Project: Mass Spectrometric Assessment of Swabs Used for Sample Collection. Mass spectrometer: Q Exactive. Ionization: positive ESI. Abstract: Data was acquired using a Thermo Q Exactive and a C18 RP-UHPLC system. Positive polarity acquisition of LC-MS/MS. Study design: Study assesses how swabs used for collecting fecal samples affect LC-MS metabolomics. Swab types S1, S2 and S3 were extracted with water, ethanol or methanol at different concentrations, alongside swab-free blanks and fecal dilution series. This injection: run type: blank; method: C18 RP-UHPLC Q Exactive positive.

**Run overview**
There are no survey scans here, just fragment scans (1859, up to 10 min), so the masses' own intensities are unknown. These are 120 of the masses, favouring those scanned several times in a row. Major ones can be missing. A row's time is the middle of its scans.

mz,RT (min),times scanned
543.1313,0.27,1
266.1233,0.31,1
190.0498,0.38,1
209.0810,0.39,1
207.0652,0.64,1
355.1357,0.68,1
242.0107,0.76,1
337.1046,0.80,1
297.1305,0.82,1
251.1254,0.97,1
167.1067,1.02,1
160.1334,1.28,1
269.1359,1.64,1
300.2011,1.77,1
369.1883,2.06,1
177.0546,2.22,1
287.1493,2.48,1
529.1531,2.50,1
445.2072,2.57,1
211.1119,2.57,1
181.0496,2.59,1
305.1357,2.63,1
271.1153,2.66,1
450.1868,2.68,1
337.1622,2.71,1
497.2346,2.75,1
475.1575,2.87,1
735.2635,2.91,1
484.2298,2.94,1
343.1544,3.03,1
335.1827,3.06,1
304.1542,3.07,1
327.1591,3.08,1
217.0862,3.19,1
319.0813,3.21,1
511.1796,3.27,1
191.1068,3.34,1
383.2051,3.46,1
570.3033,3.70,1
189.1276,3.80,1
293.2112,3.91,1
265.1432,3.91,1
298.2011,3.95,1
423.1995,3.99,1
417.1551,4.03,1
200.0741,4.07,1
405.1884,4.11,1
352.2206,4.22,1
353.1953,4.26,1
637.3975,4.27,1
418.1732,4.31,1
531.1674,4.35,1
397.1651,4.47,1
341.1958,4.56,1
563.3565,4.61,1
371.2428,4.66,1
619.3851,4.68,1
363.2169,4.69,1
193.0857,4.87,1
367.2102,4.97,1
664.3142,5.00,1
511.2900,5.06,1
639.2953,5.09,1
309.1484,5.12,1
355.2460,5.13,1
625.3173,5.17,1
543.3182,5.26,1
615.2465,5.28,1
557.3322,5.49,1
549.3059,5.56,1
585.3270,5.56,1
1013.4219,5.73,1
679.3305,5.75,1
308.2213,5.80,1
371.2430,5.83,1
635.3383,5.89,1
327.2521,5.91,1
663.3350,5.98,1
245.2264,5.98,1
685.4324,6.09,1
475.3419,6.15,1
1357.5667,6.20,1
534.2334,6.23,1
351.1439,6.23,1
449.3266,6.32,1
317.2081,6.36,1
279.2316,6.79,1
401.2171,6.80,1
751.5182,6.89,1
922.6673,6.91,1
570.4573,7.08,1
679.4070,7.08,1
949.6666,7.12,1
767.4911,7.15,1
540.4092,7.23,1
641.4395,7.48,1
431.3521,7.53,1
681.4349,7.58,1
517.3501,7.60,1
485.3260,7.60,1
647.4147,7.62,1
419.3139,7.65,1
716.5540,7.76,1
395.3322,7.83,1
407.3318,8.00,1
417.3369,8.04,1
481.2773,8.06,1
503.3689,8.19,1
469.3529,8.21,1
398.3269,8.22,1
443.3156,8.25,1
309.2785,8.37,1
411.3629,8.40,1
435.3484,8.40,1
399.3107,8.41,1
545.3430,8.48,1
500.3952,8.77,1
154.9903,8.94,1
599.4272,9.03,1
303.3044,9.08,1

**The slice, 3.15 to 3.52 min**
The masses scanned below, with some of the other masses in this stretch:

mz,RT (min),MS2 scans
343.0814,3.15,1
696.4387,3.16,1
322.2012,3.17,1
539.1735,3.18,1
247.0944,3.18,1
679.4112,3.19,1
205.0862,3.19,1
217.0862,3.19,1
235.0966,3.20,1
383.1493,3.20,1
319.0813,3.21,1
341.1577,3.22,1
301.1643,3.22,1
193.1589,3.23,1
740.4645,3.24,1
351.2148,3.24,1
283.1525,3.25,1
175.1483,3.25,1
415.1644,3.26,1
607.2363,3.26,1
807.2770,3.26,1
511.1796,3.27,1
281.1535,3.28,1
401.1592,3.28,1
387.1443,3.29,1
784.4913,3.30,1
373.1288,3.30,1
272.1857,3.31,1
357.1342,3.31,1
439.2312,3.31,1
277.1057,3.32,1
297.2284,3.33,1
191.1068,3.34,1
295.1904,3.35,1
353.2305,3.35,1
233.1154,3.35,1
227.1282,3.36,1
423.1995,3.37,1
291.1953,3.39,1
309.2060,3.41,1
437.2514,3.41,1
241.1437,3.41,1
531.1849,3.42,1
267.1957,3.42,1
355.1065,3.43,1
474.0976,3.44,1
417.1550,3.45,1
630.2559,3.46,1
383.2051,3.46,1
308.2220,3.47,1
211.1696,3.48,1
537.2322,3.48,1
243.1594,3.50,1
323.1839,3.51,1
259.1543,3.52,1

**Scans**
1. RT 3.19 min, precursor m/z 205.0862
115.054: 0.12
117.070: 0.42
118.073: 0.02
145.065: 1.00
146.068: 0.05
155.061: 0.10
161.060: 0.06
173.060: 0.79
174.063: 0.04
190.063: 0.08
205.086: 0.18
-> Ion formula C12H13O3+; adduct and structure open. (p = 1.00).
Peak assignments: 115.054: C9H7+ (C3H6O3 lost) | 117.070: C9H9+ (C3H4O3 lost) | 145.065: C10H9O+ (C2H4O2 lost) | 161.060: C10H9O2+ (C2H4O lost) | 173.060: C11H9O2+ (CH4O lost) | 205.086: C12H13O3+ precursor

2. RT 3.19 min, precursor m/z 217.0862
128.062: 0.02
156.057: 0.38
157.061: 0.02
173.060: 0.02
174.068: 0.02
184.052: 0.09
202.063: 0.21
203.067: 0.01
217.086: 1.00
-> Ion formula C13H13O3+; adduct and structure open. (p = 1.00).
Peak assignments: 156.057: C11H8O+• | 173.060: C11H9O2+ (C2H4O lost) | 184.052: C12H8O2+• | 202.063: C12H10O3+• | 217.086: C13H13O3+ precursor

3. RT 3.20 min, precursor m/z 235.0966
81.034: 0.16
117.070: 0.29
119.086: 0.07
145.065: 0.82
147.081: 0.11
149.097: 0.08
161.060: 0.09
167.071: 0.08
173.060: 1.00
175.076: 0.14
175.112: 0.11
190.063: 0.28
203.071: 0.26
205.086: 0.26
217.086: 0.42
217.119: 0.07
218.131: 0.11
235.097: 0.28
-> Ion C13H15O4+, likely [M+H]+ of C13H14O4; structure open. (p = 0.76).
Peak assignments: 81.034: C5H5O+ | 117.070: C9H9+ | 119.086: C9H11+ | 145.065: C10H9O+ (C3H6O3 lost) | 147.081: C10H11O+ (C3H4O3 lost) | 149.097: C10H13O+ (C3H2O3 lost) | 161.060: C10H9O2+ (C3H6O2 lost) | 167.071: C9H11O3+ (C4H4O lost) | 173.060: C11H9O2+ (C2H6O2 lost) | 175.076: C11H11O2+ (C2H4O2 lost) | 190.063: C11H10O3+• | 203.071: C12H11O3+ (CH4O lost) | 205.086: C12H13O3+ (CH2O lost) | 217.086: C13H13O3+ (H2O lost) | 235.097: C13H15O4+ precursor

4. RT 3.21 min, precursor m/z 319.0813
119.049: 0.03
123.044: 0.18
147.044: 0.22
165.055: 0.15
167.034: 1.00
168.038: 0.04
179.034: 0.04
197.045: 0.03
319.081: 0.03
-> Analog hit: 3`,4,4`,5,7-Pentahydroxyflavan | Oc1cc(O)c2c(c1)OC(c1ccc(O)c(O)c1)CC2O | [M+H]+ | delta +27.9949 | +CO. Formula C16H14O7, [M+H]+. The formula is firmer than the structure.
Peak assignments: 119.049: C8H7O+ | 123.044: C7H7O2+ | 147.044: C9H7O2+ | 165.055: C9H9O3+ | 167.034: C8H7O4+ | 179.034: C9H7O4+ | 319.081: C16H15O7+ precursor

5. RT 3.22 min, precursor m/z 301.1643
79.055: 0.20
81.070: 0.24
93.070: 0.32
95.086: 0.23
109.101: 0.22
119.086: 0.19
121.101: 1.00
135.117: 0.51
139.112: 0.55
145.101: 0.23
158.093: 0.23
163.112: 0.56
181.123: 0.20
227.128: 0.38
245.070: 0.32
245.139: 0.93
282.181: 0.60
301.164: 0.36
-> Ion formula C15H25O6+; adduct and structure open. (p = 0.99).
Peak assignments: 79.055: C6H7+ | 81.070: C6H9+ | 93.070: C7H9+ | 95.086: C7H11+ | 109.101: C8H13+ | 119.086: C9H11+ | 135.117: C10H15+ | 139.112: C9H15O+ | 145.101: C11H13+ | 163.112: C11H15O+ | 181.123: C11H17O2+ | 227.128: C12H19O4+ (C3H6O2 lost) | 245.139: C12H21O5+ (C3H4O lost) | 301.164: C15H25O6+ precursor

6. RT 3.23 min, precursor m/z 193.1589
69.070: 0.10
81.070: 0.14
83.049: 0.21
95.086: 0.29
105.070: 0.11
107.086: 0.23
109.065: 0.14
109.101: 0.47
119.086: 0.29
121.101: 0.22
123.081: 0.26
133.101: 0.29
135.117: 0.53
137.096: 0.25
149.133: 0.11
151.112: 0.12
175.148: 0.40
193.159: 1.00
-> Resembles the [M+H-2H2O]+ spectrum of 12-Hydroxy lauric acid (O=C(O)CCCCCCCCCCCO, m/z 181.1587); the precursor differs by +C. Ion formula C13H21O+. The scaffold is a hypothesis.
Peak assignments: 69.070: C5H9+ | 81.070: C6H9+ | 83.049: C5H7O+ | 95.086: C7H11+ (C6H10O lost) | 105.070: C8H9+ (C5H12O lost) | 107.086: C8H11+ (C5H10O lost) | 109.065: C7H9O+ (C6H12 lost) | 109.101: C8H13+ (C5H8O lost) | 119.086: C9H11+ (C4H10O lost) | 123.081: C8H11O+ (C5H10 lost) | 135.117: C10H15+ (C3H6O lost) | 137.096: C9H13O+ (C4H8 lost) | 149.133: C11H17+ (C2H4O lost) | 151.112: C10H15O+ (C3H6 lost) | 175.148: C13H19+ (H2O lost) | 193.159: C13H21O+ precursor

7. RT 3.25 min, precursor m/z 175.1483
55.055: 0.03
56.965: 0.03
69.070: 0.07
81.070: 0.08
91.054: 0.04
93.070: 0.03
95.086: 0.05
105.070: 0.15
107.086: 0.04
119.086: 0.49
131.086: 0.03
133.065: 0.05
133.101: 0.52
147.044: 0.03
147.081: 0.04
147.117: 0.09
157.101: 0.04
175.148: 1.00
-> Ion formula C13H19+; adduct and structure open. (p = 1.00).
Peak assignments: 55.055: C4H7+ | 69.070: C5H9+ | 81.070: C6H9+ (C7H10 lost) | 91.054: C7H7+ (C6H12 lost) | 93.070: C7H9+ (C6H10 lost) | 95.086: C7H11+ (C6H8 lost) | 105.070: C8H9+ (C5H10 lost) | 107.086: C8H11+ (C5H8 lost) | 119.086: C9H11+ (C4H8 lost) | 131.086: C10H11+ (C3H8 lost) | 147.117: C11H15+ (C2H4 lost) | 175.148: C13H19+ precursor
Chance of each structure for C13H20O [M+H-H2O]+: 2,5,5-trimethyl-1,3,6,7-tetrahydronaphthalen-2-ol, CC1(O)CC=C2C(=CCCC2(C)C)C1, p=12% | CC1=CC2=CC(O)CC(C)(C)C2CC1 (in silico), p=3% | none of these, p=85%

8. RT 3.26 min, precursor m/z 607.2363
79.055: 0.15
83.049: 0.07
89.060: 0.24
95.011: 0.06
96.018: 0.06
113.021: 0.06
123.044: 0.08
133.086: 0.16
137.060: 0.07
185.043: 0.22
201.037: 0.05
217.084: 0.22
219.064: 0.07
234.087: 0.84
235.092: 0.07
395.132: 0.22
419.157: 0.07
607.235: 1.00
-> Ion C28H40NaO13+, likely [M+Na]+ of C28H40O13; structure open. (p = 0.97).
Peak assignments: 79.055: C6H7+ | 83.049: C5H7O+ | 89.060: C4H9O2+ | 95.011: C3H4NaO2+ | 113.021: C3H6NaO3+ | 123.044: C7H7O2+ | 137.060: C8H9O2+ | 185.043: C6H10NaO5+ | 201.037: C6H10NaO6+ | 217.084: C11H14NaO3+ | 219.064: C10H12NaO4+ | 234.087: C11H15NaO4+• | 395.132: C17H24NaO9+ | 419.157: C18H27O11+ | 607.235: C28H40NaO13+ precursor
Chance of each structure for C28H40O13 [M+Na]+: COc1cc(C(OC2OC(CO)C(O)C(O)C2O)C(C)Oc2c(OC)cc(CCCO)cc2OC)cc(OC)c1O (in silico), p=8% | COc1cc(CCCO)cc(OC)c1OC(CO)Cc1cc(OC)c(OC2OC(CO)C(O)C(O)C2O)c(OC)c1, p=4% | none of these, p=88%

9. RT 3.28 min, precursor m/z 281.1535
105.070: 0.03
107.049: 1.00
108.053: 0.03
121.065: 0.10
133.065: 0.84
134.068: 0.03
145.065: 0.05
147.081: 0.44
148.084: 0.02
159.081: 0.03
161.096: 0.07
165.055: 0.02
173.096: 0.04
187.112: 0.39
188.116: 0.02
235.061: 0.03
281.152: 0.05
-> Ion formula C19H21O2+; adduct and structure open. (p = 0.98).
Peak assignments: 107.049: C7H7O+ | 121.065: C8H9O+ | 133.065: C9H9O+ | 145.065: C10H9O+ | 147.081: C10H11O+ | 161.096: C11H13O+ | 173.096: C12H13O+ | 187.112: C13H15O+ (C6H6O lost) | 281.152: C19H21O2+ precursor

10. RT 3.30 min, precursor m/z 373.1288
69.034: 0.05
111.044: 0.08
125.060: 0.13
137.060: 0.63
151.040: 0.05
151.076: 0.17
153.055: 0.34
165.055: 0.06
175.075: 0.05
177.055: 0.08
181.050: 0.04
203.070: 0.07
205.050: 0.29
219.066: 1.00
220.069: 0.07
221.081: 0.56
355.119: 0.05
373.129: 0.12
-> Ion formula C20H21O7+; adduct and structure open. (p = 0.95).
Peak assignments: 69.034: C4H5O+ | 111.044: C6H7O2+ | 125.060: C7H9O2+ | 137.060: C8H9O2+ | 151.040: C8H7O3+ | 151.076: C9H11O2+ | 153.055: C8H9O3+ | 165.055: C9H9O3+ | 175.075: C11H11O2+ | 177.055: C10H9O3+ | 181.050: C9H9O4+ | 203.070: C12H11O3+ | 205.050: C11H9O4+ | 219.066: C12H11O4+ | 221.081: C12H13O4+ | 355.119: C20H19O6+ (H2O lost) | 373.129: C20H21O7+ precursor

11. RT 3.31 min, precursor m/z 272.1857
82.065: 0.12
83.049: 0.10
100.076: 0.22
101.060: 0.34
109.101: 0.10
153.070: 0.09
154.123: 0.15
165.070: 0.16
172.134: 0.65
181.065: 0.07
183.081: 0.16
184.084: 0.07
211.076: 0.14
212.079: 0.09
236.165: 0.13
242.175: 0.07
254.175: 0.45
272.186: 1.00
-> Ion formula C14H26NO4+; adduct and structure open. (p = 0.93).
Peak assignments: 82.065: C5H8N+ | 83.049: C5H7O+ | 100.076: C5H10NO+ | 101.060: C5H9O2+ | 109.101: C8H13+ | 154.123: C9H16NO+ | 172.134: C9H18NO2+ | 236.165: C14H22NO2+ (2 H2O lost) | 242.175: C13H24NO3+ (CH2O lost) | 254.175: C14H24NO3+ (H2O lost) | 272.186: C14H26NO4+ precursor

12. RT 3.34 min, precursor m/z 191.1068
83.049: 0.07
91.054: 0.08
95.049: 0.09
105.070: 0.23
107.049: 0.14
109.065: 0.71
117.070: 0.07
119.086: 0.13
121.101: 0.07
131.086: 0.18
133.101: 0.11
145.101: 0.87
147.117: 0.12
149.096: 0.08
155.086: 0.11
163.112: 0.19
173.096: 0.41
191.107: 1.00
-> Ion formula C12H15O2+; adduct and structure open. (p = 1.00).
Peak assignments: 83.049: C5H7O+ | 91.054: C7H7+ | 95.049: C6H7O+ (C6H8O lost) | 105.070: C8H9+ (C4H6O2 lost) | 107.049: C7H7O+ (C5H8O lost) | 109.065: C7H9O+ (C5H6O lost) | 117.070: C9H9+ (C3H6O2 lost) | 119.086: C9H11+ (C3H4O2 lost) | 131.086: C10H11+ (C2H4O2 lost) | 145.101: C11H13+ (CH2O2 lost) | 147.117: C11H15+ (CO2 lost) | 149.096: C10H13O+ (C2H2O lost) | 155.086: C12H11+ (2 H2O lost) | 163.112: C11H15O+ (CO lost) | 173.096: C12H13O+ (H2O lost) | 191.107: C12H15O2+ precursor

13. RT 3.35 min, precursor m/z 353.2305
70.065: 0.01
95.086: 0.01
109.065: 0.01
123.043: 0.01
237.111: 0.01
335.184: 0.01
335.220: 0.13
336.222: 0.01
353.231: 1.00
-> Ion C18H34NaO5+, likely [M+Na]+ of C18H34O5; structure open. (p = 0.97).
Peak assignments: 95.086: C7H11+ | 109.065: C7H9O+ | 123.043: C5H8NaO2+ | 237.111: C11H18NaO4+ | 335.220: C18H32NaO4+ (H2O lost) | 353.231: C18H34NaO5+ precursor

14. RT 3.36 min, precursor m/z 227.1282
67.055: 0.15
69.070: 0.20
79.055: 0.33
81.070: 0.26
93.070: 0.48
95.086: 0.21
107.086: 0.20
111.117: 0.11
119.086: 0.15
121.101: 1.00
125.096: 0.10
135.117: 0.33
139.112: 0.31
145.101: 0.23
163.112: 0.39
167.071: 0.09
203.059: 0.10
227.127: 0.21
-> Level 3: related to the [M+H]+ ion of Dihydroactinidiolide, CC1(C)CCCC2(C)OC(=O)C=C12, with +CH2O2 (+46.0055 Da). Likely C12H18O4, observed as [M+H]+. Treat the relationship as a lead only.
Peak assignments: 67.055: C5H7+ | 69.070: C5H9+ | 79.055: C6H7+ | 81.070: C6H9+ | 93.070: C7H9+ | 95.086: C7H11+ | 107.086: C8H11+ | 119.086: C9H11+ | 135.117: C10H15+ (C2H4O4 lost) | 145.101: C11H13+ | 163.112: C11H15O+ (CH2O2 + H2O lost) | 167.071: C9H11O3+ (C3H8O lost) | 227.127: C12H19O4+ precursor

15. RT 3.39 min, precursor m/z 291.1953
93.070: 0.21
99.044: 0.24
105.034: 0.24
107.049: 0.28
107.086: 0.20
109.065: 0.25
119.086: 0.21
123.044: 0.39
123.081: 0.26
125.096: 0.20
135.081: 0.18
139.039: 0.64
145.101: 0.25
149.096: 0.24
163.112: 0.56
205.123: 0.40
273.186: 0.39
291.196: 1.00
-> Ion formula C18H27O3+; adduct and structure open. (p = 1.00).
Peak assignments: 93.070: C7H9+ | 99.044: C5H7O2+ | 105.034: C7H5O+ | 107.049: C7H7O+ | 107.086: C8H11+ | 109.065: C7H9O+ | 119.086: C9H11+ | 123.044: C7H7O2+ | 123.081: C8H11O+ | 135.081: C9H11O+ | 139.039: C7H7O3+ | 145.101: C11H13+ | 149.096: C10H13O+ | 163.112: C11H15O+ | 205.123: C13H17O2+ (C5H10O lost) | 273.186: C18H25O2+ (H2O lost) | 291.196: C18H27O3+ precursor

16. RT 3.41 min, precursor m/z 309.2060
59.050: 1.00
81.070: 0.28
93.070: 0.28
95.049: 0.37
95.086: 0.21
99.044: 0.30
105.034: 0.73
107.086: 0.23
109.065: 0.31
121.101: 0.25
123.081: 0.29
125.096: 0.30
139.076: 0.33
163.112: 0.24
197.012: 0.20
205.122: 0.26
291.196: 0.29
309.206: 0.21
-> Ion formula C18H29O4+; adduct and structure open. (p = 0.99).
Peak assignments: 59.050: C3H7O+ | 81.070: C6H9+ | 93.070: C7H9+ | 95.049: C6H7O+ | 95.086: C7H11+ | 99.044: C5H7O2+ | 105.034: C7H5O+ | 107.086: C8H11+ | 109.065: C7H9O+ | 123.081: C8H11O+ | 139.076: C8H11O2+ | 163.112: C11H15O+ | 205.122: C13H17O2+ | 291.196: C18H27O3+ (H2O lost) | 309.206: C18H29O4+ precursor

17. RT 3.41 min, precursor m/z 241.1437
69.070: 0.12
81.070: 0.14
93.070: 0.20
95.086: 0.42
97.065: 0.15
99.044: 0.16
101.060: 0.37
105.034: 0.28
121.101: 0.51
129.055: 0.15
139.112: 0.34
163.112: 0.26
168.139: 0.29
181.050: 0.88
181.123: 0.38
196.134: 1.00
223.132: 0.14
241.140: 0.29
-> Best ion formula, uncertain: C13H21O4+. (p = 0.87).
Peak assignments: 69.070: C5H9+ | 81.070: C6H9+ | 93.070: C7H9+ | 95.086: C7H11+ | 97.065: C6H9O+ | 99.044: C5H7O2+ | 101.060: C5H9O2+ | 105.034: C7H5O+ | 129.055: C6H9O3+ | 139.112: C9H15O+ | 163.112: C11H15O+ (C2H6O3 lost) | 181.123: C11H17O2+ (C2H4O2 lost) | 223.132: C13H19O3+ (H2O lost)
Chance of each structure for C13H20O4 [M+H]+: bis(prop-2-enyl) heptanedioate, C=CCOC(=O)CCCCCC(=O)OCC=C, p=4% | C#CCOC(=O)CCCCCCCCC(=O)O (in silico), p=3% | 9-acetyloxynona-2,7-dienyl acetate, CC(=O)OCC=CCCCC=CCOC(C)=O, p=3% | none of these, p=90%

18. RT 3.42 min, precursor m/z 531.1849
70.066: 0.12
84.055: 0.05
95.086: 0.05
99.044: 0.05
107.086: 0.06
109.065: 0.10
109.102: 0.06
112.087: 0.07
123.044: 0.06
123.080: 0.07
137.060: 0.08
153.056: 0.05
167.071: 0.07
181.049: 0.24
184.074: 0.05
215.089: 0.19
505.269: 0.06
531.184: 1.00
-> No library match. No confident formula. By mass alone: 123.044 C7H7O2+, 112.087 C5H10N3+, 109.102 C8H13+, 109.065 C7H9O+, 107.086 C8H11+, 95.086 C7H11+, 70.066 C4H8N+. Commonly read as 70.066 (proline immonium), though other structures fit.

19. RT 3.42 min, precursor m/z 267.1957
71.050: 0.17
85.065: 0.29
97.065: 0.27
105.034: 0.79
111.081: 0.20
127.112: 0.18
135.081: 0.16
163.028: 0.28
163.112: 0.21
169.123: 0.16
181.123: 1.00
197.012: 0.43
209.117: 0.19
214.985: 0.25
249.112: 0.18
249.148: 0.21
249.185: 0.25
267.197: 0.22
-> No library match. No confident formula. Neutral losses: H2O to 249.185. By mass alone: 169.123 C10H17O2+, 163.112 C11H15O+, 135.081 C9H11O+, 127.112 C8H15O+, 111.081 C7H11O+, 97.065 C6H9O+, 85.065 C5H9O+, 71.050 C4H7O+.

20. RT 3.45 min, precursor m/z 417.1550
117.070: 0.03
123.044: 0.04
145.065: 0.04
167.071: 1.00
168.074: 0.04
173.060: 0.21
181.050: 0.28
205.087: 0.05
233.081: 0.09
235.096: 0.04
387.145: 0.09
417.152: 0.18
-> Ion formula C22H25O8+; adduct and structure open. (p = 0.99). Likely class: Furanoid lignans.
Peak assignments: 145.065: C10H9O+ | 167.071: C9H11O3+ | 173.060: C11H9O2+ | 181.050: C9H9O4+ | 205.087: C12H13O3+ | 233.081: C13H13O4+ | 235.096: C13H15O4+ | 387.145: C21H23O7+ (CH2O lost) | 417.152: C22H25O8+ precursor

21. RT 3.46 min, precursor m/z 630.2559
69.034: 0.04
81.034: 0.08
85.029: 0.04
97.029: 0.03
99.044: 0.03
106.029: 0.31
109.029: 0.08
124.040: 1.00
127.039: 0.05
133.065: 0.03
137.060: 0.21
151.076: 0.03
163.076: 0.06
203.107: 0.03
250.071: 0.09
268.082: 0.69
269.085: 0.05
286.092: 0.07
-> Ion formula C32H40NO12+; adduct and structure open. (p = 0.99).
Peak assignments: 69.034: C4H5O+ | 81.034: C5H5O+ | 85.029: C4H5O2+ | 106.029: C6H4NO+ | 109.029: C6H5O2+ | 124.040: C6H6NO2+ | 127.039: C6H7O3+ | 137.060: C8H9O2+ | 163.076: C10H11O2+ | 250.071: C12H12NO5+ | 268.082: C12H14NO6+ | 286.092: C12H16NO7+

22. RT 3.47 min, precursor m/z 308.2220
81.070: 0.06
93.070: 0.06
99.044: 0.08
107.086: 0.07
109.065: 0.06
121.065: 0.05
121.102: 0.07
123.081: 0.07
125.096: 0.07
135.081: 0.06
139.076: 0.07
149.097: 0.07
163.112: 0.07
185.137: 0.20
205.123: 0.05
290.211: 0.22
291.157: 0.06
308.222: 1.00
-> Ion formula C18H30NO3+; adduct and structure open. (p = 0.99).
Peak assignments: 81.070: C6H9+ | 93.070: C7H9+ | 99.044: C5H7O2+ | 107.086: C8H11+ | 109.065: C7H9O+ | 121.065: C8H9O+ | 123.081: C8H11O+ | 135.081: C9H11O+ | 139.076: C8H11O2+ | 149.097: C10H13O+ | 163.112: C11H15O+ | 205.123: C13H17O2+ | 290.211: C18H28NO2+ (H2O lost) | 308.222: C18H30NO3+ precursor

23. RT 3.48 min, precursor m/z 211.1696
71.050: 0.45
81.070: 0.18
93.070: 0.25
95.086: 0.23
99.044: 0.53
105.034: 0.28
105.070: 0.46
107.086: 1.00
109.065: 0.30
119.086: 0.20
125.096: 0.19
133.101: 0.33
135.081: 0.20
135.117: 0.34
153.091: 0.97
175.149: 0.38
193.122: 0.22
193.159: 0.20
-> Ion C13H23O2+, likely [M+H]+ of C13H22O2; structure open. (p = 0.94).
Peak assignments: 71.050: C4H7O+ | 81.070: C6H9+ | 93.070: C7H9+ | 95.086: C7H11+ | 99.044: C5H7O2+ | 105.070: C8H9+ | 107.086: C8H11+ | 109.065: C7H9O+ | 135.117: C10H15+ (C3H8O2 lost) | 153.091: C9H13O2+ (C4H10 lost) | 175.149: C13H19+ (2 H2O lost) | 193.159: C13H21O+ (H2O lost)

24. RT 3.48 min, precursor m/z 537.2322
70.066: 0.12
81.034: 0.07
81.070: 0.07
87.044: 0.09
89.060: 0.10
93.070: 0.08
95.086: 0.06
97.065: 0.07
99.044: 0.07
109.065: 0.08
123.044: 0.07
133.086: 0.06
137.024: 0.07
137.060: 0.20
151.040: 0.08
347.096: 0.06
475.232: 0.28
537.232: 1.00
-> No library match. No confident formula. By mass alone: 123.044 C7H7O2+, 109.065 C7H9O+, 99.044 C5H7O2+, 97.065 C6H9O+, 95.086 C7H11+, 93.070 C7H9+, 89.060 C4H9O2+, 87.044 C4H7O2+, 81.070 C6H9+, 81.034 C5H5O+, 70.066 C4H8N+. Commonly read as 89.060 (polyethylene glycol unit), 70.066 (proline immonium), though other structures fit.

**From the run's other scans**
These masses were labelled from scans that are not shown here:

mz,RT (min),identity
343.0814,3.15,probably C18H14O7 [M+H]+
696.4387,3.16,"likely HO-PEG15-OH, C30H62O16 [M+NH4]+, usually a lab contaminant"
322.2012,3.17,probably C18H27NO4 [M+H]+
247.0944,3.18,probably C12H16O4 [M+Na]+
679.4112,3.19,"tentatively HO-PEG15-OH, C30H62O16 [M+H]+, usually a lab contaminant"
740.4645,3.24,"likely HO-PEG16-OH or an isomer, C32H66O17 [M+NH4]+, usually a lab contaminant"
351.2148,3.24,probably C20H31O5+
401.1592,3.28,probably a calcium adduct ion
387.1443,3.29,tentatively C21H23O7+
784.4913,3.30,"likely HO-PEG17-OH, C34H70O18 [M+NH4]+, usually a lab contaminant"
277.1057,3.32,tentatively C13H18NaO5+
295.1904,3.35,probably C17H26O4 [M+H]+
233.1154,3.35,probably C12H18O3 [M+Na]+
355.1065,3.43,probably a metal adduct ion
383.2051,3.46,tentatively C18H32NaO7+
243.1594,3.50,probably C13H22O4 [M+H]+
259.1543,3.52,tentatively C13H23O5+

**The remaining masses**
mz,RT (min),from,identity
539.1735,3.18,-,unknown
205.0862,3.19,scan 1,C12H13O3+
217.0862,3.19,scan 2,C13H13O3+
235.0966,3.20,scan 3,probably C13H14O4 [M+H]+
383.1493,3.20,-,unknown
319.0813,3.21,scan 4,probably C16H14O7 [M+H]+
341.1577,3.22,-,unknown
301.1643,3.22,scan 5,C15H25O6+
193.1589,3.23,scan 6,C13H21O+
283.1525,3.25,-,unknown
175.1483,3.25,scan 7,C13H19+
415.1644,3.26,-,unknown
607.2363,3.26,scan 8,probably C28H40O13 [M+Na]+
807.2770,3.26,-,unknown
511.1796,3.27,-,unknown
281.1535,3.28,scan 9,C19H21O2+
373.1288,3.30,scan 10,C20H21O7+
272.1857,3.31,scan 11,C14H26NO4+
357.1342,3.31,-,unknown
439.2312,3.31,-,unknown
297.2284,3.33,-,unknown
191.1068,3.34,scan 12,C12H15O2+
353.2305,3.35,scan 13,probably C18H34O5 [M+Na]+
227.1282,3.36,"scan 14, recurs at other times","probably C12H18O4 [M+H]+ (perhaps background, or a peak's tail)"
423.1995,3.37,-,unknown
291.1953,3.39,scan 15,C18H27O3+
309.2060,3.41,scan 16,C18H29O4+
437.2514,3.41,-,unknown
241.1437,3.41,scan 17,tentatively C13H21O4+
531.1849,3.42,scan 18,unknown
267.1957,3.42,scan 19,unknown
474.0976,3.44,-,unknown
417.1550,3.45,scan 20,C22H25O8+
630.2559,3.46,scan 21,C32H40NO12+
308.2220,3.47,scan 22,C18H30NO3+
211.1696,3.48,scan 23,probably C13H22O2 [M+H]+
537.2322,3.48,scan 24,unknown
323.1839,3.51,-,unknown